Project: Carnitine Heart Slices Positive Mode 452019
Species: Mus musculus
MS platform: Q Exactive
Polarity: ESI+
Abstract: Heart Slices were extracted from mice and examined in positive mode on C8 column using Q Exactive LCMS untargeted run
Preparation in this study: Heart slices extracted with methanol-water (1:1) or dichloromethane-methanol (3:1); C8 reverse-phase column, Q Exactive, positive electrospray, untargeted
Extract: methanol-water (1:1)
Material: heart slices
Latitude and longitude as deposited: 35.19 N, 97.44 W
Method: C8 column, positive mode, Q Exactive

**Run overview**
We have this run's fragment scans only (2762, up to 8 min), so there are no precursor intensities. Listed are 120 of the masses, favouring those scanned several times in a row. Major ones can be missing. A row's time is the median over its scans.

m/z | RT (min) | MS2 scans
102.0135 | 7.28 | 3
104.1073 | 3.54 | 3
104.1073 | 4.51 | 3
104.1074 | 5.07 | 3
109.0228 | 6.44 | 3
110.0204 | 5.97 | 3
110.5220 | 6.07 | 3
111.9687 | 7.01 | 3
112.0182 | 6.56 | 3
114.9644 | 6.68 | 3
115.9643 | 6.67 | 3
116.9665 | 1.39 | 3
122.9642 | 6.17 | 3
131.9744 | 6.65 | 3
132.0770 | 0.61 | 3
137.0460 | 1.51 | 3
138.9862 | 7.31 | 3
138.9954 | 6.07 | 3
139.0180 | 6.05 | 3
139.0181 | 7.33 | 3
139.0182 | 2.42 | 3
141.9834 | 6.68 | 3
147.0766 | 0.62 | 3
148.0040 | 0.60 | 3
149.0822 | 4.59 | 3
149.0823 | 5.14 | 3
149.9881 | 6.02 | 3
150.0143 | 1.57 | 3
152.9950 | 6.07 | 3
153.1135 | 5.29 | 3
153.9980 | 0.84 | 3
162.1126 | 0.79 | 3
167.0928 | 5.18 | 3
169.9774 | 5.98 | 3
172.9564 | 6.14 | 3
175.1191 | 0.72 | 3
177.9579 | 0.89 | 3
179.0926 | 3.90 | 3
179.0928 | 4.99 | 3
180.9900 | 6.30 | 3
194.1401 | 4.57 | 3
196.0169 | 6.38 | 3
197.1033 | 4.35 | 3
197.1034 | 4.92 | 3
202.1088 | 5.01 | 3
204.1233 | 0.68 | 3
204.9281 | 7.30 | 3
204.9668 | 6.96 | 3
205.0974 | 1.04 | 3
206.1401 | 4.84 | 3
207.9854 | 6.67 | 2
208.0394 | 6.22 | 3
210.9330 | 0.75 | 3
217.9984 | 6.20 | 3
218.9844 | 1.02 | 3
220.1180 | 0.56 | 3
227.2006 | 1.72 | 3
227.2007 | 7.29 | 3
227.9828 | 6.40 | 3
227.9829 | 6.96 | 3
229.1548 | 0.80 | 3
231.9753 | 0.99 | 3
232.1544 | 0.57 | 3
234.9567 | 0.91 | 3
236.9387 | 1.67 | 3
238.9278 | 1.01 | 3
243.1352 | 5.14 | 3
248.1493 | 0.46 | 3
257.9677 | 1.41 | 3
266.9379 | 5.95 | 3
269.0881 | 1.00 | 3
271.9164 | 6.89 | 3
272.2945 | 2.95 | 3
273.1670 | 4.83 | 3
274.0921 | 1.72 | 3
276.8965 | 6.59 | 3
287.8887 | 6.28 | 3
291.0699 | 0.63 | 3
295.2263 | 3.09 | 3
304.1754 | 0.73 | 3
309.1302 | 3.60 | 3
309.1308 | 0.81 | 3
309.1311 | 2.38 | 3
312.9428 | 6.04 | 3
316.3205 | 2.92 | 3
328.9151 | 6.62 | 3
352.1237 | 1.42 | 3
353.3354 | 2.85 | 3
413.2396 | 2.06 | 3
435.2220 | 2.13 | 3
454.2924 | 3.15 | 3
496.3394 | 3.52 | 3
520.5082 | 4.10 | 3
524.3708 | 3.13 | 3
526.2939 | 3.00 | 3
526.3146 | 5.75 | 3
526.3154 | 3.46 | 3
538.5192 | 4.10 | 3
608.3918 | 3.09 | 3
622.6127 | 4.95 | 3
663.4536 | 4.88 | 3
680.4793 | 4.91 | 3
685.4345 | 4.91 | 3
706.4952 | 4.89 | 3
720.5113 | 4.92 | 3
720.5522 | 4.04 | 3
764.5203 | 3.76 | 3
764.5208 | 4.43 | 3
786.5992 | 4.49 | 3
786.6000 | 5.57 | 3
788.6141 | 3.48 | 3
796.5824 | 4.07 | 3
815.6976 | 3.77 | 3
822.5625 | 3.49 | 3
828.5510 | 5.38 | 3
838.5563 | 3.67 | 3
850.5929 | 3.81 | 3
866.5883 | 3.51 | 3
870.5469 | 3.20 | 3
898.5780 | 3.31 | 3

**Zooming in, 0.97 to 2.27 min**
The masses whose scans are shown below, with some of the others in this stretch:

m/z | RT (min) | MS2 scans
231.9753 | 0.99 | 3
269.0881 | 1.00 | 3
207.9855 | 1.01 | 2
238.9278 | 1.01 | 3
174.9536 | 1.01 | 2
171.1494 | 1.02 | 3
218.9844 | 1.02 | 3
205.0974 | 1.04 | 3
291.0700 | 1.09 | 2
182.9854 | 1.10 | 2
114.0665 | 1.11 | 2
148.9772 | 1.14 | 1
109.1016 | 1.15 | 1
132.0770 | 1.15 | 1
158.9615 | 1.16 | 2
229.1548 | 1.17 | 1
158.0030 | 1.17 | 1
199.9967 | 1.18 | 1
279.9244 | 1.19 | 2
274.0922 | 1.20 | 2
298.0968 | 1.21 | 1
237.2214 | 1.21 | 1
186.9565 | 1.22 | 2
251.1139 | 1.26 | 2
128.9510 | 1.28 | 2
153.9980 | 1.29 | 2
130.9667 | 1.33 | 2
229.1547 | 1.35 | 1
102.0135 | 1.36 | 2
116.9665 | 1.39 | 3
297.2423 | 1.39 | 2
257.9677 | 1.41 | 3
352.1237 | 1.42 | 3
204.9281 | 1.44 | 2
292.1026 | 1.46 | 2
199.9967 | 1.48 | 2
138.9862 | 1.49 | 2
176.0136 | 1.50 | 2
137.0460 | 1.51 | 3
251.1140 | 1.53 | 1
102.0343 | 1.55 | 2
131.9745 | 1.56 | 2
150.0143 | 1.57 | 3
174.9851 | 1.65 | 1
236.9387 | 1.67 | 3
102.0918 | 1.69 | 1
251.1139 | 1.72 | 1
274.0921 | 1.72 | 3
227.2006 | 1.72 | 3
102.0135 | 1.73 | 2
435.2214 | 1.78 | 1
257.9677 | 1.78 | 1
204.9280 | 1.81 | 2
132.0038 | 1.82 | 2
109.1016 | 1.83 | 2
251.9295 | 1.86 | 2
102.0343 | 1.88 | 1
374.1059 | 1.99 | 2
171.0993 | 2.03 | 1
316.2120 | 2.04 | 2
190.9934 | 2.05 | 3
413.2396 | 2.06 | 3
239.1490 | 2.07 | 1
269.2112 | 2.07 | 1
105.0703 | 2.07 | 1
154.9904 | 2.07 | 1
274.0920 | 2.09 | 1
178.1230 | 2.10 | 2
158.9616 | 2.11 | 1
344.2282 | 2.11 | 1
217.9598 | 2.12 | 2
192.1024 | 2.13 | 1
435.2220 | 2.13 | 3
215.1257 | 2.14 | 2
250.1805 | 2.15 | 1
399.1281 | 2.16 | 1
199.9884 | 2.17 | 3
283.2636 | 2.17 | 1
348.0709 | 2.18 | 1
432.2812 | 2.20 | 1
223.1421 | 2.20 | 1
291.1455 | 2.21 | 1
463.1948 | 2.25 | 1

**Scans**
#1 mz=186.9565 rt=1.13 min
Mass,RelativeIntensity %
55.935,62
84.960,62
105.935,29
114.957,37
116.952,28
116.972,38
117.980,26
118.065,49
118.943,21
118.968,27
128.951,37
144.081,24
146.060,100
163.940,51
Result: Likely inorganic or metal-containing ion.

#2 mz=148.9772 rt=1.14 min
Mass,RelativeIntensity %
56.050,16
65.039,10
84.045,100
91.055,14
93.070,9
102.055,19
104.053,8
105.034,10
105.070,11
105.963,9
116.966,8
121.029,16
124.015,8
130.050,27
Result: Unknown.

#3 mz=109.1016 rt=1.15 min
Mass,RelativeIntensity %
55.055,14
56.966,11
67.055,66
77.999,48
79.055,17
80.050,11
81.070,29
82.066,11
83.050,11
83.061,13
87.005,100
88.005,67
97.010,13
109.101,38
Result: Composition C8H13+; not identified further. Possibly formed in the source. Much of the strong signal is not assigned to this ion.

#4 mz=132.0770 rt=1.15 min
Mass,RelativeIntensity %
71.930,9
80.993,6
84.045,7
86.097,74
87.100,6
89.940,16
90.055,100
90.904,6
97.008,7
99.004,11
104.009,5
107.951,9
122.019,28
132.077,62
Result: Likely Creatine, CN(CC(=O)O)C(=N)N (C4H9N3O2, [M+H]+).

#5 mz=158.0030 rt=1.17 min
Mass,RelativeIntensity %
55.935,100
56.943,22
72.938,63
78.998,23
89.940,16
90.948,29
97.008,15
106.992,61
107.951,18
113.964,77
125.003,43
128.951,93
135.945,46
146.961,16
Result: Likely inorganic or metal-containing ion.

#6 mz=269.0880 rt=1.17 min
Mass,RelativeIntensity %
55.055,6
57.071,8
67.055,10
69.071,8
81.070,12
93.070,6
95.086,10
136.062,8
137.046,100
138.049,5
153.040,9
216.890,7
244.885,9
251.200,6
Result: Likely Inosine, O=c1nc[nH]c2c1ncn2C1OC(CO)C(O)C1O (C10H12N4O5, [M+H]+).
Annotated peaks: 55.055 C4H7+; 57.071 C4H9+; 67.055 C5H7+; 69.071 C5H9+; 81.070 C6H9+; 93.070 C7H9+; 95.086 C7H11+; 136.062 C4H10NO4+; 137.046 C5H5N4O+ (piece *n1cnc2c(=O)nc[nH]c21); 153.040 C5H5N4O2+
Candidates for C10H12N4O5 [M+H]+, with the chance of each: Inosine, O=c1nc[nH]c2c1ncn2C1OC(CO)C(O)C1O (0.73); Allopurinol riboside, OCC1OC(n2ncc3c(O)ncnc32)C(O)C1O (0.06); none of these (0.21)

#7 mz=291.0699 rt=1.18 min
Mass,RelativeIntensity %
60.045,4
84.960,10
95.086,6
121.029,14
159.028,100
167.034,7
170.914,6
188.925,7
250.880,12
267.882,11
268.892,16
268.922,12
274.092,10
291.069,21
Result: Appears at about the same time as scan 6, and the two masses fit one molecule, C10H12N4O5, as [M+H]+ there and [M+Na]+ here. [M+Na]+ of C10H12N4O5; a weak lead is Inosine, O=c1nc[nH]c2c1ncn2C1OC(CO)C(O)C1O or something close to it. This scan alone may not settle the call.
Annotated peaks: 60.045 C2H6NO+; 95.086 C7H11+; 121.029 C7H5O2+; 159.028 C5H4N4NaO+; 291.069 C10H12N4NaO5+ (precursor)
Candidates for C10H12N4O5 [M+Na]+, with the chance of each: Inosine, O=c1nc[nH]c2c1ncn2C1OC(CO)C(O)C1O (0.25); O=C1N=CN=C2C1C=NN2C1OC(CO)C(O)C1O (0.04); none of these (0.71)

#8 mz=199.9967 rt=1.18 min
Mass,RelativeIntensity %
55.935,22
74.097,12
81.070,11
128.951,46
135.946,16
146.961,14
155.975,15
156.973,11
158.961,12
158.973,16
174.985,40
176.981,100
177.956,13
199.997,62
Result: Likely inorganic or metal-containing ion.

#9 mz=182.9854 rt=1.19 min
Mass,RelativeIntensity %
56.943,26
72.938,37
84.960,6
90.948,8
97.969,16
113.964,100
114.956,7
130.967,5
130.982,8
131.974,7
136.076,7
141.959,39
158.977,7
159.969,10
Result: Likely inorganic or metal-containing ion.

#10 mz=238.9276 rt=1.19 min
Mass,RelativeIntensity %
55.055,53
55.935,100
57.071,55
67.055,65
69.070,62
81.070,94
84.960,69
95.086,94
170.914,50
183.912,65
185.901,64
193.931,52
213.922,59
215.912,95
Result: Likely inorganic or metal-containing ion. This scan alone may not settle the call.

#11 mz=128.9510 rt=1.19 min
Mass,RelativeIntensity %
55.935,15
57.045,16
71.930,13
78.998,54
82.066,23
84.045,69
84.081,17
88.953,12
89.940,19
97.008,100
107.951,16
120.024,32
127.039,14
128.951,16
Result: Unassigned.

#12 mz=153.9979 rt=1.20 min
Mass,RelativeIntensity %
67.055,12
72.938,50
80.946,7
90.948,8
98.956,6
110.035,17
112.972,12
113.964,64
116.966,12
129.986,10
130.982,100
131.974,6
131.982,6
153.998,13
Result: Likely inorganic or metal-containing ion. This scan alone may not settle the call.

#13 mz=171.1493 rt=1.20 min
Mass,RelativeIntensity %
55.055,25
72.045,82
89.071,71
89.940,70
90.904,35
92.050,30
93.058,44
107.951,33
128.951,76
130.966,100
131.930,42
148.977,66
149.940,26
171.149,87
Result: Ion formula probably C9H19N2O+. This scan alone may not settle the call. Much of the strong signal is not assigned to this ion.

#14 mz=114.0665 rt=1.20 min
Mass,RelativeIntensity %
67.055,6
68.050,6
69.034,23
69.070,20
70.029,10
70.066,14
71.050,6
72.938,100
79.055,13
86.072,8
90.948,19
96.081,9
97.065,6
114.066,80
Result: Ion formula probably C4H8N3O+.

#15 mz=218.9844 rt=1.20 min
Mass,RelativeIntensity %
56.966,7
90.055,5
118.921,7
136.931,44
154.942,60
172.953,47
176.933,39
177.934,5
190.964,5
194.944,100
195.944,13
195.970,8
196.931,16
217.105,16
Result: Likely inorganic or metal-containing ion.

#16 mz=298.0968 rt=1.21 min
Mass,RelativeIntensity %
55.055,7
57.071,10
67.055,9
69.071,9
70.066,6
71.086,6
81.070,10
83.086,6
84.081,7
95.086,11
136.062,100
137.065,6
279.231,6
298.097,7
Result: Likely 5'-methylthioadenosine, CSCC1OC(n2cnc3c(N)ncnc32)C(O)C1O (C11H15N5O3S, [M+H]+). Likely class: 5'-deoxyribonucleosides.
Annotated peaks: 55.055 C4H7+; 57.071 C4H9+; 67.055 C5H7+; 69.071 C5H9+; 70.066 C4H8N+; 71.086 C5H11+; 81.070 C6H9+; 83.086 C6H11+; 84.081 C5H10N+; 95.086 C7H11+; 136.062 C5H6N5+ protonated adenine; 298.097 C11H16N5O3S+ (precursor)
Candidates for C11H15N5O3S [M+H]+, with the chance of each: 5'-methylthioadenosine, CSCC1OC(n2cnc3c(N)ncnc32)C(O)C1O (0.79); none of these (0.21)

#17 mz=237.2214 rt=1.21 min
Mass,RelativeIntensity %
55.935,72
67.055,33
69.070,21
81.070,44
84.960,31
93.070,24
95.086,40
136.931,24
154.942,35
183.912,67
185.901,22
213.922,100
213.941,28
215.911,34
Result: Ion formula probably C16H29O+. Much of the strong signal is not assigned to this ion.

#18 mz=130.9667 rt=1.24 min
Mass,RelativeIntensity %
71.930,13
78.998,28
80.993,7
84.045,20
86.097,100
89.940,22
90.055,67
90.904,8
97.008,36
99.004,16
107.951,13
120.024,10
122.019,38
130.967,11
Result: Likely iron adduct ion: FeC2H5NO2+. This scan alone may not settle the call.

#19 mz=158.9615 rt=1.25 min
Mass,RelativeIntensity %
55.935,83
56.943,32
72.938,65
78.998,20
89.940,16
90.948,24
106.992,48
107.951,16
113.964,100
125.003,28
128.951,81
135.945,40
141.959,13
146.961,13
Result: Likely salt cluster ion.

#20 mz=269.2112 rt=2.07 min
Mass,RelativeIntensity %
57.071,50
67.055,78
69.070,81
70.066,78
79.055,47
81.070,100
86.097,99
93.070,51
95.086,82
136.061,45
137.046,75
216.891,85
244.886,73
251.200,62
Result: By mass alone: 95.086 C7H11+, 93.070 C7H9+, 81.070 C6H9+, 79.055 C6H7+, 69.070 C5H9+, 67.055 C5H7+, 57.071 C4H9+.

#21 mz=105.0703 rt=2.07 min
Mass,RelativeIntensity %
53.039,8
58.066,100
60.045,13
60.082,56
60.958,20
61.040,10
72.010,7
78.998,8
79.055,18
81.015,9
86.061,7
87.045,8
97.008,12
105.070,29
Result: Composition C8H9+; not identified further. Possibly formed in the source.

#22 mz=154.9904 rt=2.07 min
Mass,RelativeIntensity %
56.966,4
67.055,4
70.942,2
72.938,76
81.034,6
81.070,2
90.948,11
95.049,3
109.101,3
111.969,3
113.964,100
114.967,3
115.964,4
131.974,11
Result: Likely inorganic or metal-containing ion.

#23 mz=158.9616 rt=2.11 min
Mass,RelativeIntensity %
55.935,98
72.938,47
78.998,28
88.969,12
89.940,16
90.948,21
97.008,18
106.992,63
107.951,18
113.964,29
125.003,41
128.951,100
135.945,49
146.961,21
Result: Likely salt cluster ion.

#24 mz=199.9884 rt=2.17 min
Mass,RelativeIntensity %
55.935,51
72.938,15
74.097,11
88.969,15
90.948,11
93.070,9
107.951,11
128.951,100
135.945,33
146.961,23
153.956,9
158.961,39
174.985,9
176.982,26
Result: Likely inorganic or metal-containing ion.

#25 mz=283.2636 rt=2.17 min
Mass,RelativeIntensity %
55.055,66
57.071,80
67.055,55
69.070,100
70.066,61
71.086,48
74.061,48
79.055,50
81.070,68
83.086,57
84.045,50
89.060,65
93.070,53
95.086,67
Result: By mass alone: 95.086 C7H11+, 89.060 C4H9O2+, 83.086 C6H11+, 81.070 C6H9+, 79.055 C6H7+, 74.061 C3H8NO+, 71.086 C5H11+, 70.066 C4H8N+, 69.070 C5H9+, 67.055 C5H7+, 57.071 C4H9+, 55.055 C4H7+. Possible markers: 89.060 (polyethylene glycol unit), 70.066 (proline immonium).

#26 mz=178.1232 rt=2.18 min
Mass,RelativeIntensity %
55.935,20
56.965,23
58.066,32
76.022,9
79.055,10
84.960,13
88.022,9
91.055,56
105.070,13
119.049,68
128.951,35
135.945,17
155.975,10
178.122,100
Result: Ion formula probably C11H16NO+.
Annotated peaks: 58.066 C3H8N+; 79.055 C6H7+; 91.055 C7H7+; 105.070 C8H9+; 119.049 C8H7O+; 178.122 C11H16NO+ (precursor)

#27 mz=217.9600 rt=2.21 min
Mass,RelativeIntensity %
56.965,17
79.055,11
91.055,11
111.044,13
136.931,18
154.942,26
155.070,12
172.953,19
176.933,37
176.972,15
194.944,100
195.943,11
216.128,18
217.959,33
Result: Likely inorganic or metal-containing ion. This scan alone may not settle the call.

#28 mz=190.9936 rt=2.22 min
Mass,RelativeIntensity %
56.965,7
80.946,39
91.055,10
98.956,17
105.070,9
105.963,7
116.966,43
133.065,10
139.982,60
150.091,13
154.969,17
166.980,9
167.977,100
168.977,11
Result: Likely inorganic or metal-containing ion.

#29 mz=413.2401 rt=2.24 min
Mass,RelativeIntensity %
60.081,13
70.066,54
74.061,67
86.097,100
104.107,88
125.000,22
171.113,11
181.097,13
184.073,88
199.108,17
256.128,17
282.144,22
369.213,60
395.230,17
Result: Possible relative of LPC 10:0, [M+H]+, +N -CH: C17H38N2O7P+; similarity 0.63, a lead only. Precursor loses H2O to 395.230. By mass alone: 104.107 C5H14NO+, 86.097 C5H12N+, 74.061 C3H8NO+, 70.066 C4H8N+, 60.081 C3H10N+. Possible markers: 104.107 (choline), 70.066 (proline immonium).

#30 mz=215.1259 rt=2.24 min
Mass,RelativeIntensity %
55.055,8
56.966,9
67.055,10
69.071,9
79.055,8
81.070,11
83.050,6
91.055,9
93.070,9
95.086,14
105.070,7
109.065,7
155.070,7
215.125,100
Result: No confident match or formula.

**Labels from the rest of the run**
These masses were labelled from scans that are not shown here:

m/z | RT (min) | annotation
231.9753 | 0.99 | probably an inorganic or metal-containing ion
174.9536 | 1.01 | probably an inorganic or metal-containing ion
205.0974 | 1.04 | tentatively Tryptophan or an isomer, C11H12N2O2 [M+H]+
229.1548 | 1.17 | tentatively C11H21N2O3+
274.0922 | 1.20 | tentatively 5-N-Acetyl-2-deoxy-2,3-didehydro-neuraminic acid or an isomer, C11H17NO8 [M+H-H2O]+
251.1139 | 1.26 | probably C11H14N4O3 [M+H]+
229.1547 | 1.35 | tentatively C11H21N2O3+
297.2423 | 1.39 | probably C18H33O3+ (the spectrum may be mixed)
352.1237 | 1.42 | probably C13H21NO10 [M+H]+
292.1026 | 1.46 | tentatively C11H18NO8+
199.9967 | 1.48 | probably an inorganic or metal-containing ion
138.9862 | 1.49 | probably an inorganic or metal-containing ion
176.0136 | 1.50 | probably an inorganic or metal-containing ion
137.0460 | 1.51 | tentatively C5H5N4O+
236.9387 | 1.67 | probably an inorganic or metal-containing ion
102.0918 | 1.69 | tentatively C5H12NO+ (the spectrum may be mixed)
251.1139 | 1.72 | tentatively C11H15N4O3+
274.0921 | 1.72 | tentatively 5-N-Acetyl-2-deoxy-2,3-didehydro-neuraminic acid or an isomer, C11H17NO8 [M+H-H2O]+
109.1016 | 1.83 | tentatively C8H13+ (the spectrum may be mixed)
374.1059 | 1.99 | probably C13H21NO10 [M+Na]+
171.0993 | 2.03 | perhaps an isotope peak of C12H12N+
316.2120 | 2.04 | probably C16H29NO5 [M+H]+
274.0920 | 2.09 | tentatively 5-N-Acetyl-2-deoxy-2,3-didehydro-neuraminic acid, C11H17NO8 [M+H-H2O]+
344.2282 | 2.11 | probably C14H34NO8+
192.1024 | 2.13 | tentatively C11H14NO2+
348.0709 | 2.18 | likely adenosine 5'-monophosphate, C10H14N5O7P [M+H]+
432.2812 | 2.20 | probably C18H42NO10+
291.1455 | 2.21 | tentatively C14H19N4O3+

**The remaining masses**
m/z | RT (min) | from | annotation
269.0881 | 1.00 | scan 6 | likely Inosine, C10H12N4O5 [M+H]+
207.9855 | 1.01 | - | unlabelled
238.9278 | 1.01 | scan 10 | probably an inorganic or metal-containing ion
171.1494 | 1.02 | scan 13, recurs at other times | tentatively C9H19N2O+ (the spectrum may be mixed) (perhaps background, or a peak's tail)
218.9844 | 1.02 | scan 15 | probably an inorganic or metal-containing ion
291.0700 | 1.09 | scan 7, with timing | probably [M+Na]+ of the molecule that gives 269.0881 (likely Inosine)
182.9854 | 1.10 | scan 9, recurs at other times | probably an inorganic or metal-containing ion (perhaps background, or a peak's tail)
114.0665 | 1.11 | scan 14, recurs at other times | tentatively C4H8N3O+ (perhaps background, or a peak's tail)
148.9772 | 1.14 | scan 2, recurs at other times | unlabelled (perhaps background, or a peak's tail)
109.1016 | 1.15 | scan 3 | probably C8H13+ (the spectrum may be mixed)
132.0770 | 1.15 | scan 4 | likely Creatine, C4H9N3O2 [M+H]+
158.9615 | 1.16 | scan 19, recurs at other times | probably a salt cluster ion (perhaps background, or a peak's tail)
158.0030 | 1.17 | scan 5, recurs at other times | probably an inorganic or metal-containing ion (perhaps background, or a peak's tail)
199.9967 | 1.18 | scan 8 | probably an inorganic or metal-containing ion
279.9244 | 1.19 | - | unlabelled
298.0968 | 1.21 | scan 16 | likely 5'-methylthioadenosine, C11H15N5O3S [M+H]+
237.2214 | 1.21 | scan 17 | tentatively C16H29O+ (the spectrum may be mixed)
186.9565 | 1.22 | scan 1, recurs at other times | probably an inorganic or metal-containing ion (perhaps background, or a peak's tail)
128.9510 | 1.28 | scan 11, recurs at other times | unlabelled (perhaps background, or a peak's tail)
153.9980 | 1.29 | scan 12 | probably an inorganic or metal-containing ion
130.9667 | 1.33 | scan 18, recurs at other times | probably an iron adduct ion (perhaps background, or a peak's tail)
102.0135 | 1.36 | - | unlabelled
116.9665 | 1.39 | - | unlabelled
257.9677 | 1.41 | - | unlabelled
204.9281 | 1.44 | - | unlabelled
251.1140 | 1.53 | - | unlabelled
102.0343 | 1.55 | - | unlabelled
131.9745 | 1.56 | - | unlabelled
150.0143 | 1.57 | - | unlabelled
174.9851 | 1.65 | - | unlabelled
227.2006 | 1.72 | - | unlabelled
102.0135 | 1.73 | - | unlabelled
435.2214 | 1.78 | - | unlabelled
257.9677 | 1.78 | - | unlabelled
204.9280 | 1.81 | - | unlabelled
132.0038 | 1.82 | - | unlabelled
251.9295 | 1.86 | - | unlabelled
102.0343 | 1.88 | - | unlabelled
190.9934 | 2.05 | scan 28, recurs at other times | probably an inorganic or metal-containing ion (perhaps background, or a peak's tail)
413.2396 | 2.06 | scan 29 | unlabelled
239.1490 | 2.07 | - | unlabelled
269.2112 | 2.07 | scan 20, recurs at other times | unlabelled (perhaps background, or a peak's tail)
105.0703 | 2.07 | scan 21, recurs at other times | probably C8H9+ (perhaps background, or a peak's tail)
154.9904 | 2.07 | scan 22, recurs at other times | probably an inorganic or metal-containing ion (perhaps background, or a peak's tail)
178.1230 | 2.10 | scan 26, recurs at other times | tentatively C11H16NO+ (perhaps background, or a peak's tail)
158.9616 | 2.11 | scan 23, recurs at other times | probably a salt cluster ion (perhaps background, or a peak's tail)
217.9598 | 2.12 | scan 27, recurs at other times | probably an inorganic or metal-containing ion (perhaps background, or a peak's tail)
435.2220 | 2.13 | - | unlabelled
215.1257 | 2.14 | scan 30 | unlabelled
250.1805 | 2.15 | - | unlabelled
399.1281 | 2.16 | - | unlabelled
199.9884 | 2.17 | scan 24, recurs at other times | probably an inorganic or metal-containing ion (perhaps background, or a peak's tail)
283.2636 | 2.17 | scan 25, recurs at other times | unlabelled (perhaps background, or a peak's tail)
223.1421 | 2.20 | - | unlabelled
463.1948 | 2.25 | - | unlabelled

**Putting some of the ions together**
- At 1.00 min, 2 masses probably come from one molecule, likely Inosine (C10H12N4O5): 269.0881 [M+H]+ and 291.0700 [M+Na]+.